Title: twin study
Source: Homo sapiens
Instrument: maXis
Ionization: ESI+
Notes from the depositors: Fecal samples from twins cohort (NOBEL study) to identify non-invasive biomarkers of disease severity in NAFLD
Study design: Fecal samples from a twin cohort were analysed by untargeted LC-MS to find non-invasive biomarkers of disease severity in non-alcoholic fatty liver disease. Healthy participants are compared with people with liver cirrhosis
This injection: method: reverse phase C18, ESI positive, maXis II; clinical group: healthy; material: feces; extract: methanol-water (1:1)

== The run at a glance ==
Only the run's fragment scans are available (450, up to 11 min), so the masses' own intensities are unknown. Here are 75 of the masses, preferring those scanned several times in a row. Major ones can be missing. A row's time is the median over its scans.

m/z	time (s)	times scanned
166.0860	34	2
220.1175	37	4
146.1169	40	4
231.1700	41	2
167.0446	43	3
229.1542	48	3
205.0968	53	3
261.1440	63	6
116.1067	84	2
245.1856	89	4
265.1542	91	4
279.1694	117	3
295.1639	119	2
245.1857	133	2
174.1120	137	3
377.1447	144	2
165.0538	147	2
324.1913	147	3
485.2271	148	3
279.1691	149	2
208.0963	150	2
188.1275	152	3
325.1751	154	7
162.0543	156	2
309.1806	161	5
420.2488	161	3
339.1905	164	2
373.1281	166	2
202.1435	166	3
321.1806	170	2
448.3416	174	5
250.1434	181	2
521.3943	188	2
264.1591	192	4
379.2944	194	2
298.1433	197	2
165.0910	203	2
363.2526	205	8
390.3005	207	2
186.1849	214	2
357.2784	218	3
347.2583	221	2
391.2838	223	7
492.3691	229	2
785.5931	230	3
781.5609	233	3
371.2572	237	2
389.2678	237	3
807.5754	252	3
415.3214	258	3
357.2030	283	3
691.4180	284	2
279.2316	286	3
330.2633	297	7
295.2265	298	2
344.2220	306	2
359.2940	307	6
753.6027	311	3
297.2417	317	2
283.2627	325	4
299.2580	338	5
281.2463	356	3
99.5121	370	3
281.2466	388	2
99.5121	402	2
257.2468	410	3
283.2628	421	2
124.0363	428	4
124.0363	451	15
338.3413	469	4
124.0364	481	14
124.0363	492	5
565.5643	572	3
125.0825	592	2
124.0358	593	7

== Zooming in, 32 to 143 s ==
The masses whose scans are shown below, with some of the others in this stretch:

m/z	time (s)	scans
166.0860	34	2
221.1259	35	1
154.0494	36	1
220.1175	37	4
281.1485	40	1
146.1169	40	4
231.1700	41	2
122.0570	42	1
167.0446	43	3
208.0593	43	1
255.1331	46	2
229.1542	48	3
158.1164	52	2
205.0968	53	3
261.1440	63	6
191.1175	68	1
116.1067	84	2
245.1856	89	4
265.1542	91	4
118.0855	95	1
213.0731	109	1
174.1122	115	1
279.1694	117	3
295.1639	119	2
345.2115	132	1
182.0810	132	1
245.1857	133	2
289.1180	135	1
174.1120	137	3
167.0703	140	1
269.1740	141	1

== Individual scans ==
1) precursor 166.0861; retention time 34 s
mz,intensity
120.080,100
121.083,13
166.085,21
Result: [M+H]+, C9H11NO2, C(=O)(O)C(N)Cc1ccccc1, Phenylalanine [level 2].
Peak formulas, by exact mass:
m/z 120.080 C8H10N+
m/z 166.085 precursor

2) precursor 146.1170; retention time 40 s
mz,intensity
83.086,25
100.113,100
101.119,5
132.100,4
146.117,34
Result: Composition C7H16NO2+; not identified further. Estimated probability 1.00. Likely class: Carboxylic acids and derivatives.
Peak formulas, by exact mass:
m/z 83.086 C6H11+
m/z 100.113 C6H14N+
m/z 146.117 precursor

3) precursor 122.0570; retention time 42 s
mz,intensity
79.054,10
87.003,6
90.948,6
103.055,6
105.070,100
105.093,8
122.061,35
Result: No confident match or formula.

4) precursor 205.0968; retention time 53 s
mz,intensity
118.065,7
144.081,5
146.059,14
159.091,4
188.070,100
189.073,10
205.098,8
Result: C11H12N2O2, seen as [M+H]+. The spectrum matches Tryptophan, NC(Cc1c[nH]c2ccccc12)C(=O)O (MSI level 2). Could also be O=C(O)CNCc1c[nH]c2ccccc12.
Peak formulas, by exact mass:
m/z 118.065 C8H8N+
m/z 144.081 C10H10N+
m/z 146.059 C9H8NO+
m/z 159.091 C10H11N2+
m/z 188.070 C11H10NO2+
m/z 205.098 precursor

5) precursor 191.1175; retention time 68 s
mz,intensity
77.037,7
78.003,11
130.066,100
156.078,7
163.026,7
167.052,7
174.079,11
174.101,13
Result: Composition C11H15N2O+; not identified further. This scan alone may not settle the call.

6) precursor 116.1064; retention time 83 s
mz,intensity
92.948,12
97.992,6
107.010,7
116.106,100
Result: Tentative composition C6H14NO+.

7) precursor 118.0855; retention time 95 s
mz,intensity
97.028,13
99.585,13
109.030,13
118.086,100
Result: Tentative composition C5H12NO2+. Another ion of the same compound would help confirm this.

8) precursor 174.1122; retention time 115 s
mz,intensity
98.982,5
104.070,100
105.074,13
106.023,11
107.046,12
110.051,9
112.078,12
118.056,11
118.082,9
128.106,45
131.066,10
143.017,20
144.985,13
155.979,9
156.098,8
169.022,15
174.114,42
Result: Likely formula C8H15NO3 ([M+H]+, ion C8H16NO3+). Estimated probability 0.99.
Peak formulas, by exact mass:
m/z 104.070 C4H10NO2+
m/z 128.106 C7H14NO+
m/z 174.114 precursor

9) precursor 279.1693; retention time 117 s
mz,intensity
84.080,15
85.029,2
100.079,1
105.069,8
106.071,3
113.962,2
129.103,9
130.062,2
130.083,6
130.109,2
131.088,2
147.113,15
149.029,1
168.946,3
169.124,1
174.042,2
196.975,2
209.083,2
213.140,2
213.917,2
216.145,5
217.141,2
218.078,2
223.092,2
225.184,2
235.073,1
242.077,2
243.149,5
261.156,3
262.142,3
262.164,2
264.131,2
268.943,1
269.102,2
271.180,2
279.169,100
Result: Likely formula C15H22N2O3 ([M+H]+, ion C15H23N2O3+). Estimated probability 0.93. Likely class: Carboxylic acids and derivatives.
Peak formulas, by exact mass:
m/z 84.080 C5H10N+
m/z 105.069 C8H9+
m/z 147.113 C6H15N2O2+
m/z 243.149 C15H19N2O+
m/z 262.142 C15H20NO3+
m/z 279.169 precursor
Candidates for C15H22N2O3 [M+H]+, with the chance of each:
Cc1ccc(CC(=O)NC(CCCCN)C(=O)O)cc1 (in silico) (11%)
6-amino-2-(3-phenylpropanoylamino)hexanoic acid, NCCCCC(NC(=O)CCc1ccccc1)C(=O)O (in silico) (10%)
none of these (79%)

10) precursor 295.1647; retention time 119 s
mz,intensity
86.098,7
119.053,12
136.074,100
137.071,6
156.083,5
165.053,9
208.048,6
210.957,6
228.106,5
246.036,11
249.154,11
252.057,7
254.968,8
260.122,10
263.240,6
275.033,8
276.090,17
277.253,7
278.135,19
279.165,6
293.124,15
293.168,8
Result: Likely formula C15H22N2O4 ([M+H]+, ion C15H23N2O4+). Estimated probability 0.99.
Peak formulas, by exact mass:
m/z 136.074 C8H10NO+
m/z 137.071 C7H9N2O+
m/z 165.053 C9H9O3+
Candidates for C15H22N2O4 [M+H]+, with the chance of each:
H-Tyr-Leu-OH, CC(C)CC(NC(=O)C(N)Cc1ccc(O)cc1)C(=O)O (8%)
H-Tyr-Ile-OH, CCC(C)C(NC(=O)C(N)Cc1ccc(O)cc1)C(=O)O (4%)
none of these (88%)

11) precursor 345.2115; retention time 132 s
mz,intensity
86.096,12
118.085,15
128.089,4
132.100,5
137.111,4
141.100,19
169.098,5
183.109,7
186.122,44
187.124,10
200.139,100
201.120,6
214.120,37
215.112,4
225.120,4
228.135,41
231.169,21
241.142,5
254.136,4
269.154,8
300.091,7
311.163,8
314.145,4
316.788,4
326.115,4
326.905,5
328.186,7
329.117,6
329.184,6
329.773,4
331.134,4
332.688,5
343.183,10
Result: Likely formula C15H28N4O5 ([M+H]+, ion C15H29N4O5+). Estimated probability 0.92.
Peak formulas, by exact mass:
m/z 86.096 C5H12N+
m/z 118.085 C5H12NO2+
m/z 183.109 C4H15N4O4+
m/z 186.122 C8H16N3O2+
m/z 200.139 C9H18N3O2+
m/z 215.112 C8H15N4O3+
m/z 231.169 C11H23N2O3+
m/z 241.142 C13H21O4+
m/z 328.186 C15H26N3O5+

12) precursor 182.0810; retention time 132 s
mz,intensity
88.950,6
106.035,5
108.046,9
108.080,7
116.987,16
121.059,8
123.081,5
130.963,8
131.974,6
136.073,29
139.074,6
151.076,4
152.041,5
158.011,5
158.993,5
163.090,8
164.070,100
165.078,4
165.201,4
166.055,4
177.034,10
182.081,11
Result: Likely formula C9H11NO3 ([M+H]+, ion C9H12NO3+). Estimated probability 0.98.
Peak formulas, by exact mass:
m/z 108.080 C7H10N+
m/z 123.081 C8H11O+
m/z 139.074 C8H11O2+
m/z 164.070 C9H10NO2+
m/z 182.081 precursor
Candidates for C9H11NO3 [M+H]+, with the chance of each:
CCNc1c(O)cccc1C(=O)O (10%)
none of these (90%)

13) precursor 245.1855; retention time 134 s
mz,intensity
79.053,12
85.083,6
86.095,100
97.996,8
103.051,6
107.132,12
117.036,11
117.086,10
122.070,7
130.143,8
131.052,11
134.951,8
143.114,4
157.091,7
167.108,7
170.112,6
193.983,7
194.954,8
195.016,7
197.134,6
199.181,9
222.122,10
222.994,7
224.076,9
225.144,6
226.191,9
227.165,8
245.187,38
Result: Likely formula C12H24N2O3 ([M+H]+, ion C12H25N2O3+). Estimated probability 0.90.
Peak formulas, by exact mass:
m/z 79.053 C6H7+
m/z 86.095 C5H12N+
m/z 245.187 precursor
Candidates for C12H24N2O3 [M+H]+, with the chance of each:
Leucylleucine, CC(C)CC(N)C(=O)NC(CC(C)C)C(=O)O (11%)
H-Leu-Ile-OH, CCC(C)C(NC(=O)C(N)CC(C)C)C(=O)O (7%)
H-Ile-Leu-OH, CCC(C)C(N)C(=O)NC(CC(C)C)C(=O)O (4%)
none of these (78%)

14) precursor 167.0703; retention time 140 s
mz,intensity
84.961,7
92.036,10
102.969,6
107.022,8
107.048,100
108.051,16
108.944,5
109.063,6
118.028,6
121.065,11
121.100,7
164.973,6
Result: Likely formula C9H10O3 ([M+H]+, ion C9H11O3+). Estimated probability 0.92.
Peak formulas, by exact mass:
m/z 107.048 C7H7O+
m/z 121.065 C8H9O+
Candidates for C9H10O3 [M+H]+, with the chance of each:
3-(2-hydroxyphenyl)propanoate, O=C(O)CCc1ccccc1O (34%)
3-(4-hydroxyphenyl)propionic acid, O=C(O)CCc1ccc(O)cc1 (15%)
3-(3-Hydroxyphenyl)propionic acid, O=C(O)CCc1cccc(O)c1 (3%)
none of these (48%)

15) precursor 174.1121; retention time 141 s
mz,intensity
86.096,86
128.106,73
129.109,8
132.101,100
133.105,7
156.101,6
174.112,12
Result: Level 2: N-acetyl-l-leucine | C8H15NO3 | [M+H]+ | CC(=O)NC(CC(C)C)C(=O)O A positional isomer or stereoisomer could give the same spectrum.
Peak formulas, by exact mass:
m/z 86.096 C5H12N+
m/z 128.106 C7H14NO+
m/z 132.101 C6H14NO2+
m/z 156.101 C8H14NO2+
m/z 174.112 precursor

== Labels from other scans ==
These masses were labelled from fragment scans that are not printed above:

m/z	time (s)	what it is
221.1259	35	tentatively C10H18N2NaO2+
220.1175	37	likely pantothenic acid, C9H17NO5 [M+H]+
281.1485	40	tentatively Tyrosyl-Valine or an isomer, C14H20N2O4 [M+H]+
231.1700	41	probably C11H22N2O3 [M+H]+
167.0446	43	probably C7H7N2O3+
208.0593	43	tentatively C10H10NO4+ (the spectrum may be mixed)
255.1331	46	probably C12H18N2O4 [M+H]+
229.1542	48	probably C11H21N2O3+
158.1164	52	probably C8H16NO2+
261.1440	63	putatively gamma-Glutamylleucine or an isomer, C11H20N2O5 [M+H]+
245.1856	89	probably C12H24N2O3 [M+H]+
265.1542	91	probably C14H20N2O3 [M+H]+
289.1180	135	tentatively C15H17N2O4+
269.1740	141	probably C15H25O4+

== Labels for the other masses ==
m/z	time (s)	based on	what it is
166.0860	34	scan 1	putatively Phenylalanine, C9H11NO2 [M+H]+
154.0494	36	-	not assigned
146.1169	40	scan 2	C7H16NO2+
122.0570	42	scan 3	not assigned
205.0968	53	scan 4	putatively Tryptophan or an isomer, C11H12N2O2 [M+H]+
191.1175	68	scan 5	probably C11H15N2O+
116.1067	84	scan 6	tentatively C6H14NO+
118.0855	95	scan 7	tentatively C5H12NO2+
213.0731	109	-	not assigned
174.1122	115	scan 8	probably C8H15NO3 [M+H]+
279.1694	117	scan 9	probably C15H22N2O3 [M+H]+
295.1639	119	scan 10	probably C15H22N2O4 [M+H]+
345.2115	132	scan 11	probably C15H28N4O5 [M+H]+
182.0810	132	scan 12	probably C9H11NO3 [M+H]+
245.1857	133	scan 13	probably C12H24N2O3 [M+H]+
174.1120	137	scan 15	putatively N-acetyl-l-leucine or an isomer, C8H15NO3 [M+H]+
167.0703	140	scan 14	probably C9H10O3 [M+H]+